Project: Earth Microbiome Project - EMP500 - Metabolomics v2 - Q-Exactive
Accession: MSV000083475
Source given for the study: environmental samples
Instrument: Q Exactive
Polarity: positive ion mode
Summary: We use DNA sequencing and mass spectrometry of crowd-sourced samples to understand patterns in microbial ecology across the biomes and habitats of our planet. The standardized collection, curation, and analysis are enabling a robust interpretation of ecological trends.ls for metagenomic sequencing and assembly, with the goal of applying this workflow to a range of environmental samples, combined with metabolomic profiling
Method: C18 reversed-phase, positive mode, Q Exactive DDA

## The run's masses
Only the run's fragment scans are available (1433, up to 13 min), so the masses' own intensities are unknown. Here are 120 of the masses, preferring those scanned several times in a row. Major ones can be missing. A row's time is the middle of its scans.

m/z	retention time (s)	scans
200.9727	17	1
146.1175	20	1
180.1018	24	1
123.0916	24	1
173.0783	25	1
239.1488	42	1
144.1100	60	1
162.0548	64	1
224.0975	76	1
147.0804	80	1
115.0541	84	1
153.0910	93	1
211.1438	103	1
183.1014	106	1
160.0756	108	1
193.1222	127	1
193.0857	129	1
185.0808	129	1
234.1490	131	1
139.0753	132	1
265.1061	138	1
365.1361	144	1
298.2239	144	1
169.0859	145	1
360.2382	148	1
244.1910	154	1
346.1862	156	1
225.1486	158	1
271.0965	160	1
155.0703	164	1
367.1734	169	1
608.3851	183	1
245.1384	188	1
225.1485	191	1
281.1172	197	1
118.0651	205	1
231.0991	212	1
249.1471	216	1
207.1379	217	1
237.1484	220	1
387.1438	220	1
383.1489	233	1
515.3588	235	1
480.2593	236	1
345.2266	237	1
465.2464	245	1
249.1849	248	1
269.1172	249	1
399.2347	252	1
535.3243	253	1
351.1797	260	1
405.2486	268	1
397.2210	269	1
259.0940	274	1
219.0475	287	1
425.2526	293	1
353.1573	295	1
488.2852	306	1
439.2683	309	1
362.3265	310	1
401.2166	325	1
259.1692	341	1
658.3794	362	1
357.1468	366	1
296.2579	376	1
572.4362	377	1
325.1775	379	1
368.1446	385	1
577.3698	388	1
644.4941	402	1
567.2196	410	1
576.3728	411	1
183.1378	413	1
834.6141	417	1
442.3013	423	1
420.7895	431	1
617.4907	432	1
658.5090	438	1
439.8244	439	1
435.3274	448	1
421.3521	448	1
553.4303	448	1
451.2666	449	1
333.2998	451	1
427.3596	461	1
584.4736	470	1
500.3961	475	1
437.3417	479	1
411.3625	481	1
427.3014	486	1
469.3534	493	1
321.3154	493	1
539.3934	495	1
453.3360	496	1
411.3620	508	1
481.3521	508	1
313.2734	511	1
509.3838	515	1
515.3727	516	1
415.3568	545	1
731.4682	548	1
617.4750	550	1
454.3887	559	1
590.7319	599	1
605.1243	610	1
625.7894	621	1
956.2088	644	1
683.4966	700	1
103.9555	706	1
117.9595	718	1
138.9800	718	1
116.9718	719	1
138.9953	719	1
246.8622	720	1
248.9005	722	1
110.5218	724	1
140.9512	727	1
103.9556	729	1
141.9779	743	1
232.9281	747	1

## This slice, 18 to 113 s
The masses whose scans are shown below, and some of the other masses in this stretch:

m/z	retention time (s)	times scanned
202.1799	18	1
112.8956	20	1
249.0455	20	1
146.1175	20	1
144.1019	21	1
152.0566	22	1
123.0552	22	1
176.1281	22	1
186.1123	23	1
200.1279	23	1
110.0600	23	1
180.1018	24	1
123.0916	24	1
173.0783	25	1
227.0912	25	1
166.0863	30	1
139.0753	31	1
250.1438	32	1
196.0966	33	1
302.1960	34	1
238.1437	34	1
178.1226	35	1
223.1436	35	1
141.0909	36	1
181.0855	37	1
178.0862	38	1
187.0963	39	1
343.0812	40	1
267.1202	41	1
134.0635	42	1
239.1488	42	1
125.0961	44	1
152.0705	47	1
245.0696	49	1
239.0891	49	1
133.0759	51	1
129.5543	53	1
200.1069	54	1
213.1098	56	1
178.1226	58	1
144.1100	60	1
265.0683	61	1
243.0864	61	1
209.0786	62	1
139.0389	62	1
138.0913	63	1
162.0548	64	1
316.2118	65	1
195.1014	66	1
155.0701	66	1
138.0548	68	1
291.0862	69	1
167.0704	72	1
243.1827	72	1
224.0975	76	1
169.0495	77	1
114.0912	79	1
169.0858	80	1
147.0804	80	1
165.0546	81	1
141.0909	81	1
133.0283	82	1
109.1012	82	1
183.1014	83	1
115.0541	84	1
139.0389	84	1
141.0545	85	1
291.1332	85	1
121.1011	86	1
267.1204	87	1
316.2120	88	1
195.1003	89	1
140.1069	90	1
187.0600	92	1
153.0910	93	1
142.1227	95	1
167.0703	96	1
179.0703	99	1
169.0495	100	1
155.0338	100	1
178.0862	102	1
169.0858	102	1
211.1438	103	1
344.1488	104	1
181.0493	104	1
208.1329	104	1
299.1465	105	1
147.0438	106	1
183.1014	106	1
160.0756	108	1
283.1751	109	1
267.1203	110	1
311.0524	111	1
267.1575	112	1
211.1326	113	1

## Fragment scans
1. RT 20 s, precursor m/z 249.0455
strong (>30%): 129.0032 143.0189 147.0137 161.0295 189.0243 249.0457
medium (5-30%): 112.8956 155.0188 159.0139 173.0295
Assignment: Mass differences fit C2H4O2 to 189.0243.

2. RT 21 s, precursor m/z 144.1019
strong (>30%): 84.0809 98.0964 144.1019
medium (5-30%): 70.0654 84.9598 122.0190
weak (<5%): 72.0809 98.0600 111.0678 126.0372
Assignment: Composition C7H14NO2+; not identified further.
Peak formulas, by exact mass: 70.0654 = C4H8N+ (C3H6O2 lost); 72.0809 = C4H10N+ (C3H4O2 lost); 84.0809 = C5H10N+ (C2H4O2 lost); 98.0600 = C5H8NO+ (C2H6O lost); 98.0964 = C6H12N+ (CH2O2 lost); 144.1019 = precursor

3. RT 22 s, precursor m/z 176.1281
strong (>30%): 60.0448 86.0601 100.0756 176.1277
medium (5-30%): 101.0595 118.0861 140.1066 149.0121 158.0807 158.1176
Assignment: Ion C8H18NO3+, likely [M+H]+ of C8H17NO3; structure open.
Peak formulas, by exact mass: 60.0448 = C2H6NO+; 86.0601 = C4H8NO+ (C4H10O2 lost); 100.0756 = C5H10NO+ (C3H8O2 lost); 101.0595 = C5H9O2+ (C3H9NO lost); 118.0861 = C5H12NO2+ (C3H6O lost); 140.1066 = C8H14NO+ (2 H2O lost); 158.1176 = C8H16NO2+ (H2O lost); 176.1277 = precursor

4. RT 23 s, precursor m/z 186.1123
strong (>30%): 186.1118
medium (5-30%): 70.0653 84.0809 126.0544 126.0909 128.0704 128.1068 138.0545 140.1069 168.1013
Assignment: Composition C9H16NO3+; not identified further.
Peak formulas, by exact mass: 70.0653 = C4H8N+; 84.0809 = C5H10N+; 126.0544 = C6H8NO2+ (C3H8O lost); 126.0909 = C7H12NO+ (C2H4O2 lost); 128.0704 = C6H10NO2+ (C3H6O lost); 128.1068 = C7H14NO+ (C2H2O2 lost); 138.0545 = C7H8NO2+; 140.1069 = C8H14NO+ (CH2O2 lost); 168.1013 = C9H14NO2+ (H2O lost); 186.1118 = precursor

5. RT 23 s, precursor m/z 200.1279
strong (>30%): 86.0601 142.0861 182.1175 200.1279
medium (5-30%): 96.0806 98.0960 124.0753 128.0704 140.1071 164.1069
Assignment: Composition C10H18NO3+; not identified further.
Peak formulas, by exact mass: 86.0601 = C4H8NO+; 96.0806 = C6H10N+; 98.0960 = C6H12N+; 124.0753 = C7H10NO+ (C3H8O2 lost); 128.0704 = C6H10NO2+ (C4H8O lost); 140.1071 = C8H14NO+ (C2H4O2 lost); 142.0861 = C7H12NO2+ (C3H6O lost); 164.1069 = C10H14NO+ (2 H2O lost); 182.1175 = C10H16NO2+ (H2O lost); 200.1279 = precursor

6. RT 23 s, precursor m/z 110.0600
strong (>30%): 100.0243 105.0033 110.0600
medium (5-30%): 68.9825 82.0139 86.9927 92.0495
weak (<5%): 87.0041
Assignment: Composition C6H8NO+; not identified further. A better scan would help confirm this. Much of the strong signal is not assigned to this ion.

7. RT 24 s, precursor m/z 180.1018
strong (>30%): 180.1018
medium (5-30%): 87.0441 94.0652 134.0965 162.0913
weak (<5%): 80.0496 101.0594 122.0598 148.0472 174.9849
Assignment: Composition C10H14NO2+; not identified further.
Peak formulas, by exact mass: 80.0496 = C5H6N+; 87.0441 = C4H7O2+ (C6H7N lost); 94.0652 = C6H8N+ (C4H6O2 lost); 101.0594 = C5H9O2+ (C5H5N lost); 122.0598 = C7H8NO+ (C3H6O lost); 134.0965 = C9H12N+ (CH2O2 lost); 162.0913 = C10H12NO+ (H2O lost); 180.1018 = precursor

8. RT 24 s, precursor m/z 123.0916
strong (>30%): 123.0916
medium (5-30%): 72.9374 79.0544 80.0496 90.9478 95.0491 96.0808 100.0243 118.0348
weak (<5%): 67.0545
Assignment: Composition C7H11N2+; not identified further. A better scan would help confirm this.

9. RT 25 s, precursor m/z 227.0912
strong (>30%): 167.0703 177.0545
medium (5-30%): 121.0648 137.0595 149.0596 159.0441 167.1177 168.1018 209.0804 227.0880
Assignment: Ion C11H15O5+, likely [M+H]+ of C11H14O5; structure open.
Peak formulas, by exact mass: 121.0648 = C8H9O+; 137.0595 = C8H9O2+ (C3H6O3 lost); 149.0596 = C9H9O2+ (C2H6O3 lost); 159.0441 = C10H7O2+; 167.0703 = C9H11O3+ (C2H4O2 lost); 177.0545 = C10H9O3+; 209.0804 = C11H13O4+ (H2O lost)

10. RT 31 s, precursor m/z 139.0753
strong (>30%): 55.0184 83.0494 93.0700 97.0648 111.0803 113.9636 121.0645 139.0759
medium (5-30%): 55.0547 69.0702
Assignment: Composition C8H11O2+; not identified further.
Peak formulas, by exact mass: 55.0184 = C3H3O+ (C5H8O lost); 55.0547 = C4H7+ (C4H4O2 lost); 69.0702 = C5H9+ (C3H2O2 lost); 83.0494 = C5H7O+ (C3H4O lost); 93.0700 = C7H9+ (CH2O2 lost); 97.0648 = C6H9O+ (C2H2O lost); 111.0803 = C7H11O+ (CO lost); 121.0645 = C8H9O+ (H2O lost); 139.0759 = precursor

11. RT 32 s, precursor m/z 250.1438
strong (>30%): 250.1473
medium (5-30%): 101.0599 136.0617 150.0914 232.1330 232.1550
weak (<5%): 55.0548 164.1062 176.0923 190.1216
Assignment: Mass differences fit H2O to 232.1330, C2H4O2 to 190.1216. By mass alone: 150.0914 C9H12NO+, 101.0599 C5H9O2+.

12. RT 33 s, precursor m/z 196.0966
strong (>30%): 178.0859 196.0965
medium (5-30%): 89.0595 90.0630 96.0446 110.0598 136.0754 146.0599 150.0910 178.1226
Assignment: Ion C10H14NO3+, likely [M+H]+ of C10H13NO3; structure open.
Peak formulas, by exact mass: 89.0595 = C4H9O2+; 96.0446 = C5H6NO+; 110.0598 = C6H8NO+ (C4H6O2 lost); 136.0754 = C8H10NO+ (C2H4O2 lost); 146.0599 = C9H8NO+; 150.0910 = C9H12NO+ (CH2O2 lost); 178.0859 = C10H12NO2+ (H2O lost); 196.0965 = precursor

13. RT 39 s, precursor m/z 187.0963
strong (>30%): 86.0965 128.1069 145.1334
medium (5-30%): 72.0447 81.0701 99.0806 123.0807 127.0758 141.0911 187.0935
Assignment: Mass differences fit CH2O2 to 141.0911, CH2O2 + H2O to 123.0807. By mass alone: 141.0911 C8H13O2+, 127.0758 C7H11O2+, 123.0807 C8H11O+, 99.0806 C6H11O+, 81.0701 C6H9+.

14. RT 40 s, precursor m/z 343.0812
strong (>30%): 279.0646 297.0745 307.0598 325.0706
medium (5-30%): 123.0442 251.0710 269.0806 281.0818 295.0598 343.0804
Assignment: Composition C18H15O7+; not identified further.
Peak formulas, by exact mass: 123.0442 = C7H7O2+; 251.0710 = C16H11O3+ (C2H4O4 lost); 269.0806 = C16H13O4+ (C2H2O3 lost); 279.0646 = C17H11O4+ (CH2O2 + H2O lost); 295.0598 = C17H11O5+ (CH4O2 lost); 307.0598 = C18H11O5+ (2 H2O lost); 325.0706 = C18H13O6+ (H2O lost); 343.0804 = precursor

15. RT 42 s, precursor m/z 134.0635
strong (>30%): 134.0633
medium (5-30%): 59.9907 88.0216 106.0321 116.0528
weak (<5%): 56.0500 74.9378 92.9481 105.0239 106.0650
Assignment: Ion C5H12NOS+, likely [M+H]+ of C5H11NOS; structure open.
Peak formulas, by exact mass: 56.0500 = C3H6N+ (C2H6OS lost); 59.9907 = CH2NS+ (C4H10O lost); 88.0216 = C3H6NS+ (C2H6O lost); 106.0321 = C3H8NOS+ (C2H4 lost); 116.0528 = C5H10NS+ (H2O lost); 134.0633 = precursor

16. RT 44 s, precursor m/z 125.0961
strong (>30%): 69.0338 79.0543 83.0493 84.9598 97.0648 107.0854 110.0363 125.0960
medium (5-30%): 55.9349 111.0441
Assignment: Ion C8H13O+, likely [M+H]+ of C8H12O; structure open.
Peak formulas, by exact mass: 69.0338 = C4H5O+ (C4H8 lost); 79.0543 = C6H7+ (C2H6O lost); 83.0493 = C5H7O+ (C3H6 lost); 97.0648 = C6H9O+ (C2H4 lost); 107.0854 = C8H11+ (H2O lost); 125.0960 = precursor

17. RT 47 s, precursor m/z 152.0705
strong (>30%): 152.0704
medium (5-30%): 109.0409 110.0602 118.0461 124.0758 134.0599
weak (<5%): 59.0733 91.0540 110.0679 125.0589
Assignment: Ion C8H10NO2+, likely [M+H]+ of C8H9NO2; structure open.
Candidates for C8H9NO2 [M+H]+, with the chance of each: Acetaminophen, CC(=O)Nc1ccc(O)cc1 0.26; 1-(5-amino-2-hydroxyphenyl)ethanone, CC(=O)c1cc(N)ccc1O 0.06; other 0.68
Peak formulas, by exact mass: 91.0540 = C7H7+ (CH3NO2 lost); 110.0602 = C6H8NO+ (C2H2O lost); 124.0758 = C7H10NO+ (CO lost); 125.0589 = C7H9O2+ (HCN lost); 134.0599 = C8H8NO+ (H2O lost); 152.0704 = precursor

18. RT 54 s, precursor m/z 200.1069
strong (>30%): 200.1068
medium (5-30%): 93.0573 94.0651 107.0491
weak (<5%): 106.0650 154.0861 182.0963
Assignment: Ion C13H14NO+, likely [M+H]+ of C13H13NO; structure open.
Peak formulas, by exact mass: 93.0573 = C6H7N+•; 94.0651 = C6H8N+; 106.0650 = C7H8N+ (C6H6O lost); 107.0491 = C7H7O+ (C6H7N lost); 182.0963 = C13H12N+ (H2O lost); 200.1068 = precursor

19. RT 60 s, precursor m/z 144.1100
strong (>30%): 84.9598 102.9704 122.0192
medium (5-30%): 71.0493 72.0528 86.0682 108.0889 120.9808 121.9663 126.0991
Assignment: Ion formula probably C8H15O2+. What was isolated is the M+1 isotope of that ion.

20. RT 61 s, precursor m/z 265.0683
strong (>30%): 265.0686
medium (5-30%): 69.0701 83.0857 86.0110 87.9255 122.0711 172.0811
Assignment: Ion C11H14NaO6+, likely [M+Na]+ of C11H14O6; structure open. Class: Organooxygen compounds. This ion alone may not settle the call.
Peak formulas, by exact mass: 69.0701 = C5H9+; 83.0857 = C6H11+; 265.0686 = precursor

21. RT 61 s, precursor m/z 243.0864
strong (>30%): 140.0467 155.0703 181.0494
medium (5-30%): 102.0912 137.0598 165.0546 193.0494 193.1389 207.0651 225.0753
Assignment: Comes out with scan 20, and the two masses fit one molecule, C11H14O6, as [M+Na]+ there and [M+H]+ here. That would make the ion C11H15O6+.
Candidates for C11H14O6 [M+H]+, with the chance of each: 2,3-dihydroxy-1-(4-hydroxy-3,5-dimethoxyphenyl)propan-1-one, COc1cc(C(=O)C(O)CO)cc(OC)c1O 0.48; methyl 2-hydroxy-2-(4-hydroxy-3,5-dimethoxyphenyl)acetate, COC(=O)C(O)c1cc(OC)c(O)c(OC)c1 0.04; other 0.48
Peak formulas, by exact mass: 137.0598 = C8H9O2+; 140.0467 = C7H8O3+•; 155.0703 = C8H11O3+ (C3H4O3 lost); 165.0546 = C9H9O3+ (C2H6O3 lost); 181.0494 = C9H9O4+ (C2H6O2 lost); 193.0494 = C10H9O4+; 207.0651 = C11H11O4+ (2 H2O lost); 225.0753 = C11H13O5+ (H2O lost)

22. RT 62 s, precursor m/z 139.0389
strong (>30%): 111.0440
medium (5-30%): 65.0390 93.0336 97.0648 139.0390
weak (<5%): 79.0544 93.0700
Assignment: Ion C7H7O3+, likely [M+H]+ of C7H6O3; structure open.
Candidates for C7H6O3 [M+H]+, with the chance of each: 3,4-Dihydroxybenzaldehyde, O=Cc1ccc(O)c(O)c1 0.18; 3,5-Dihydroxybenzaldehyde, O=Cc1cc(O)cc(O)c1 0.07; 2,3-Dihydroxybenzaldehyde, O=Cc1cccc(O)c1O 0.05; 2,5-Dihydroxybenzaldehyde, O=Cc1cc(O)ccc1O 0.03; other 0.67
Peak formulas, by exact mass: 65.0390 = C5H5+ (C2H2O3 lost); 93.0336 = C6H5O+ (CH2O2 lost); 111.0440 = C6H7O2+ (CO lost); 139.0390 = precursor

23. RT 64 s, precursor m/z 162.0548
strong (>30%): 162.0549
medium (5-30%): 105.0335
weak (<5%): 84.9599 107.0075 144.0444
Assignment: Ion C9H8NO2+, likely [M+H]+ of C9H7NO2; structure open.
Candidates, with the chance of each: 1,5-dihydroisoquinoline-4,6-dione, O=C1C=CC2=C(C1)C(=O)C=NC2 as [M+H]+ 0.28; 2-phenyloxazol-5(4H)-one, O=C1CN=C(c2ccccc2)O1 as [M+H]+ 0.04; Hippuric acid, O=C(O)CNC(=O)c1ccccc1 as [M+H-H2O]+ 0.04; other 0.64
Peak formulas, by exact mass: 105.0335 = C7H5O+ (C2H3NO lost); 144.0444 = C9H6NO+ (H2O lost); 162.0549 = precursor

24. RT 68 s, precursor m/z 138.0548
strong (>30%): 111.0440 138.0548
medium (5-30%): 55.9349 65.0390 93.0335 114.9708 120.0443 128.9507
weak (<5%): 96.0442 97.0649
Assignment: Composition C7H8NO2+; not identified further.
Peak formulas, by exact mass: 65.0390 = C5H5+ (C2H3NO2 lost); 93.0335 = C6H5O+ (CH3NO lost); 111.0440 = C6H7O2+ (HCN lost); 120.0443 = C7H6NO+ (H2O lost); 138.0548 = precursor

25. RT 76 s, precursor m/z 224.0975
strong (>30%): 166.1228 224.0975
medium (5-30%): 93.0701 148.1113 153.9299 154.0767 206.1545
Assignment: Unassigned.

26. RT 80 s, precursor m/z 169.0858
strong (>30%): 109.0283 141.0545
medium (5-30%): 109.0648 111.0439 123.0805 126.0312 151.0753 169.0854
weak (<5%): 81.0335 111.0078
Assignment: Composition C9H13O3+; not identified further.
Peak formulas, by exact mass: 81.0335 = C5H5O+ (C4H8O2 lost); 109.0283 = C6H5O2+ (C3H8O lost); 109.0648 = C7H9O+ (C2H4O2 lost); 111.0078 = C5H3O3+ (C4H10 lost); 111.0439 = C6H7O2+ (C3H6O lost); 123.0805 = C8H11O+ (CH2O2 lost); 126.0312 = C6H6O3+•; 141.0545 = C7H9O3+ (C2H4 lost); 151.0753 = C9H11O2+ (H2O lost); 169.0854 = precursor

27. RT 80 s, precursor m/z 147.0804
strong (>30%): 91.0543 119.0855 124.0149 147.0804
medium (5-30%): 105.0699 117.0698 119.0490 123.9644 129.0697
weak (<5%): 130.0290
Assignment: Composition C10H11O+; not identified further.
Peak formulas, by exact mass: 91.0543 = C7H7+ (C3H4O lost); 105.0699 = C8H9+ (C2H2O lost); 117.0698 = C9H9+ (CH2O lost); 119.0490 = C8H7O+ (C2H4 lost); 119.0855 = C9H11+ (CO lost); 129.0697 = C10H9+ (H2O lost); 147.0804 = precursor

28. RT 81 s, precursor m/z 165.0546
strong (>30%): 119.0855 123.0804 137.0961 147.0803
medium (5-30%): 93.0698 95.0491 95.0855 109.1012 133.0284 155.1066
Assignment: Ion formula probably C9H9O3+. Much of the strong signal is not assigned to this ion.

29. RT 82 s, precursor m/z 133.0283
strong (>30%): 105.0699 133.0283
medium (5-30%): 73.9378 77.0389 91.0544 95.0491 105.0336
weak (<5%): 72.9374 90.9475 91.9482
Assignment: Composition C8H5O2+; not identified further.

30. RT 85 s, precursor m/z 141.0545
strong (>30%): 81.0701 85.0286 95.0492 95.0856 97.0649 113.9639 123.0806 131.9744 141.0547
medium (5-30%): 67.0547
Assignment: Ion C7H9O3+, likely [M+H]+ of C7H8O3; structure open.
Peak formulas, by exact mass: 67.0547 = C5H7+ (C2H2O3 lost); 85.0286 = C4H5O2+ (C3H4O lost); 95.0492 = C6H7O+ (CH2O2 lost); 97.0649 = C6H9O+ (CO2 lost); 141.0547 = precursor

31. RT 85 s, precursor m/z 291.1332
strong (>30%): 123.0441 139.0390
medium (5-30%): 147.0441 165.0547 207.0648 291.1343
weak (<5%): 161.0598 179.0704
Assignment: Ion formula probably C15H19N2O4+. A better scan would help confirm this.
Peak formulas, by exact mass: 123.0441 = C7H7O2+; 139.0390 = C7H7O3+; 147.0441 = C9H7O2+; 161.0598 = C10H9O2+; 165.0547 = C9H9O3+; 207.0648 = C11H11O4+ (C4H8N2 lost); 291.1343 = precursor

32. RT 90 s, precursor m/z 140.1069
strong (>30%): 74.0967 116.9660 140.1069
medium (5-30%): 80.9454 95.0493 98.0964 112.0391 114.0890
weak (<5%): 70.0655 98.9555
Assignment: Composition C8H14NO+; not identified further. This ion alone may not settle the call.

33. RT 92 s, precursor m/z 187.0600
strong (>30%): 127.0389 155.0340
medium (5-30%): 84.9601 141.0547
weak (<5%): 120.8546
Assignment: Ion C8H11O5+, likely [M+H]+ of C8H10O5; structure open.
Candidates for C8H10O5 [M+H]+, with the chance of each: 5,6-dimethoxybenzene-1,2,4-triol, COc1c(O)cc(O)c(O)c1OC 0.08; 3,6-dimethoxybenzene-1,2,4-triol, COc1cc(O)c(OC)c(O)c1O (in silico) 0.07; 2,4-dimethoxybenzene-1,3,5-triol, COc1c(O)cc(O)c(OC)c1O 0.04; 4R-Talactone B, COC(=O)CC1=C(O)C(=O)OC1C 0.04; other 0.77
Peak formulas, by exact mass: 127.0389 = C6H7O3+ (C2H4O2 lost); 141.0547 = C7H9O3+ (CH2O2 lost); 155.0340 = C7H7O4+ (CH4O lost)

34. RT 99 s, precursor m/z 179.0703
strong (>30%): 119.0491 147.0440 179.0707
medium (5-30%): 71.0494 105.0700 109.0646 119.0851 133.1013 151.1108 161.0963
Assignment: Composition C10H11O3+; not identified further.
Peak formulas, by exact mass: 71.0494 = C4H7O+; 105.0700 = C8H9+ (C2H2O3 lost); 109.0646 = C7H9O+ (C3H2O2 lost); 119.0491 = C8H7O+ (C2H4O2 lost); 147.0440 = C9H7O2+ (CH4O lost); 179.0707 = precursor

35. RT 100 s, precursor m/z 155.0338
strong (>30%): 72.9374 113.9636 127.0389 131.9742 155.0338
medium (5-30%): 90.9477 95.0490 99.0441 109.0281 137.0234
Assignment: Ion C7H7O4+, likely [M+H]+ of C7H6O4; structure open.
Peak formulas, by exact mass: 99.0441 = C5H7O2+ (C2O2 lost); 109.0281 = C6H5O2+ (CH2O2 lost); 127.0389 = C6H7O3+ (CO lost); 137.0234 = C7H5O3+ (H2O lost); 155.0338 = precursor

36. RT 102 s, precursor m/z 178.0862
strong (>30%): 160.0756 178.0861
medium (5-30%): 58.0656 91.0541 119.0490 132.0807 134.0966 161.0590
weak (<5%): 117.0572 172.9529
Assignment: Composition C10H12NO2+; not identified further.
Peak formulas, by exact mass: 58.0656 = C3H8N+; 91.0541 = C7H7+ (C3H5NO2 lost); 119.0490 = C8H7O+ (C2H5NO lost); 132.0807 = C9H10N+ (CH2O2 lost); 134.0966 = C9H12N+ (CO2 lost); 160.0756 = C10H10NO+ (H2O lost); 161.0590 = C10H9O2+ (NH3 lost); 178.0861 = precursor

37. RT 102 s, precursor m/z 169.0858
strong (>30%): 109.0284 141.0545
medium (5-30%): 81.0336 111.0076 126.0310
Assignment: Ion C9H13O3+, likely [M+H]+ of C9H12O3; structure open.
Peak formulas, by exact mass: 81.0336 = C5H5O+ (C4H8O2 lost); 109.0284 = C6H5O2+ (C3H8O lost); 111.0076 = C5H3O3+ (C4H10 lost); 126.0310 = C6H6O3+•; 141.0545 = C7H9O3+ (C2H4 lost)

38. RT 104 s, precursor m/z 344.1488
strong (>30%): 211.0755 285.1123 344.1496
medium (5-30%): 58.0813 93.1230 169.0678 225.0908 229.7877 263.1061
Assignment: Ion formula probably C19H22NO5+.
Peak formulas, by exact mass: 211.0755 = C14H11O2+; 225.0908 = C15H13O2+; 263.1061 = C18H15O2+; 285.1123 = C17H17O4+ (C2H5NO lost); 344.1496 = precursor

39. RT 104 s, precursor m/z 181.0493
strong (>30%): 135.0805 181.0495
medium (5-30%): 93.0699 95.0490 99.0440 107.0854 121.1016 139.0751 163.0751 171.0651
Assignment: Composition C9H9O4+; not identified further.
Peak formulas, by exact mass: 93.0699 = C7H9+ (C2O4 lost); 95.0490 = C6H7O+ (C3H2O3 lost); 99.0440 = C5H7O2+ (C4H2O2 lost); 181.0495 = precursor

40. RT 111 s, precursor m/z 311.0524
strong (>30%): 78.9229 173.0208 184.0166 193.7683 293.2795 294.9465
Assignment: Composition C15H12NaO6+; not identified further. This ion alone may not settle the call.

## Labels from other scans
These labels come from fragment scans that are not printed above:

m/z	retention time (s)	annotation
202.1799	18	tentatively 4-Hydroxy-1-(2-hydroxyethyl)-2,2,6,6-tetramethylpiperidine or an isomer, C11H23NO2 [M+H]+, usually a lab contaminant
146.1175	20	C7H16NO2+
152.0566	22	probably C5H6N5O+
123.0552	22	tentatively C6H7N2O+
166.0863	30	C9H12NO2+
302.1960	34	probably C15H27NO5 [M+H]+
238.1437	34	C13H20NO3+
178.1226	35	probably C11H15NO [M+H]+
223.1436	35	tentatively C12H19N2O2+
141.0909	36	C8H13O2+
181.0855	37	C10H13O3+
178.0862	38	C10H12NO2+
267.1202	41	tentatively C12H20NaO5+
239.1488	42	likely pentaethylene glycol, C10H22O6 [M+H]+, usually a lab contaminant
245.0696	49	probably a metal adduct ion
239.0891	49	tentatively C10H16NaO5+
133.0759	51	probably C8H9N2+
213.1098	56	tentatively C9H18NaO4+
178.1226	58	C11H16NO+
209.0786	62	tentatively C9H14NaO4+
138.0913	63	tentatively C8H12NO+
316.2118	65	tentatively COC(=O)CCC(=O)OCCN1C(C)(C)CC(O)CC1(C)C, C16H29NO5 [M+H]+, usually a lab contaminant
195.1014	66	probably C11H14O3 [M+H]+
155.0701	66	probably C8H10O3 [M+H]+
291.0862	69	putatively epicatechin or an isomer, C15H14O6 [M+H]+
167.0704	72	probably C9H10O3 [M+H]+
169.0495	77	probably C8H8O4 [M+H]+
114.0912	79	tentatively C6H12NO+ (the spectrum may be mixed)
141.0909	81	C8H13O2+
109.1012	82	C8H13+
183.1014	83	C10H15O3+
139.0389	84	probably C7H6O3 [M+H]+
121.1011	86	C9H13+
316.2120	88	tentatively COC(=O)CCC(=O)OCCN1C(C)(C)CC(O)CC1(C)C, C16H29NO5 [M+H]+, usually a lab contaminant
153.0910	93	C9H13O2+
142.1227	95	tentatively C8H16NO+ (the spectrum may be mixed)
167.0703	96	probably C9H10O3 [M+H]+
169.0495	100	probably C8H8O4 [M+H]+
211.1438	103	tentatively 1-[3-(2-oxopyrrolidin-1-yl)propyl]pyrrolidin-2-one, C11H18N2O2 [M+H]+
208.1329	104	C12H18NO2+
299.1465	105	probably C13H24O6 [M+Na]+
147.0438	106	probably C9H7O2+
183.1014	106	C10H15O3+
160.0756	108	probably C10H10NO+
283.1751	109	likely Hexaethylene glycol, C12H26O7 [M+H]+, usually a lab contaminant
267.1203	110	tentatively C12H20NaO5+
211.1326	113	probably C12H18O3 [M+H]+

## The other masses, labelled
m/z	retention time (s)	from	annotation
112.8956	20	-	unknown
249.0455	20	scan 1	unknown
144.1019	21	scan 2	C7H14NO2+
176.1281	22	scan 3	probably C8H17NO3 [M+H]+
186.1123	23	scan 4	C9H16NO3+
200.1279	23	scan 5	C10H18NO3+
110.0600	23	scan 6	probably C6H8NO+ (the spectrum may be mixed)
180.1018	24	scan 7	C10H14NO2+
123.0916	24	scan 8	probably C7H11N2+
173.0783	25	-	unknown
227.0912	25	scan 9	probably C11H14O5 [M+H]+
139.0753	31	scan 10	C8H11O2+
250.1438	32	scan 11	unknown
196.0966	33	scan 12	probably C10H13NO3 [M+H]+
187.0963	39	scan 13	unknown
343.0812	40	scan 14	C18H15O7+
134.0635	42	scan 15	probably C5H11NOS [M+H]+
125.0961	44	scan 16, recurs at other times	probably C8H12O [M+H]+ (perhaps background, or a peak's tail)
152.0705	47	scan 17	probably C8H9NO2 [M+H]+
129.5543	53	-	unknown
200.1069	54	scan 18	probably C13H13NO [M+H]+
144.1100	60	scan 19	perhaps an isotope peak of C8H15O2+
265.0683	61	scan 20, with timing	probably [M+Na]+ of the molecule that gives 243.0864 (C11H14O6)
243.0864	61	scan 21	probably C11H14O6 [M+H]+
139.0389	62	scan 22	probably C7H6O3 [M+H]+
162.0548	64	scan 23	probably C9H7NO2 [M+H]+
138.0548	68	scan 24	C7H8NO2+
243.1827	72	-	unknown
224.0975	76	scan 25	unknown
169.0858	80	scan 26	C9H13O3+
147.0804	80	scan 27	C10H11O+
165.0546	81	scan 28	tentatively C9H9O3+ (the spectrum may be mixed)
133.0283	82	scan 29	probably C8H5O2+
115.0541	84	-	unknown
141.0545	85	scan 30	probably C7H8O3 [M+H]+
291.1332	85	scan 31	tentatively C15H19N2O4+
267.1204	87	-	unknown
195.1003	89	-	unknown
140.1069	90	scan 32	probably C8H14NO+
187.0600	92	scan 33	probably C8H10O5 [M+H]+
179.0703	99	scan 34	C10H11O3+
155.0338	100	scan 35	probably C7H6O4 [M+H]+
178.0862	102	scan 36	C10H12NO2+
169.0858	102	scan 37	probably C9H12O3 [M+H]+
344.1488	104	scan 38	tentatively C19H22NO5+
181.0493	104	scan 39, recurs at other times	C9H9O4+ (perhaps background, or a peak's tail)
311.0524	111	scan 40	probably C15H12NaO6+
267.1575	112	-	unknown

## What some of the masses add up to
- At 61 s, 2 masses probably come from one molecule, C11H14O6: 243.0864 [M+H]+ and 265.0683 [M+Na]+.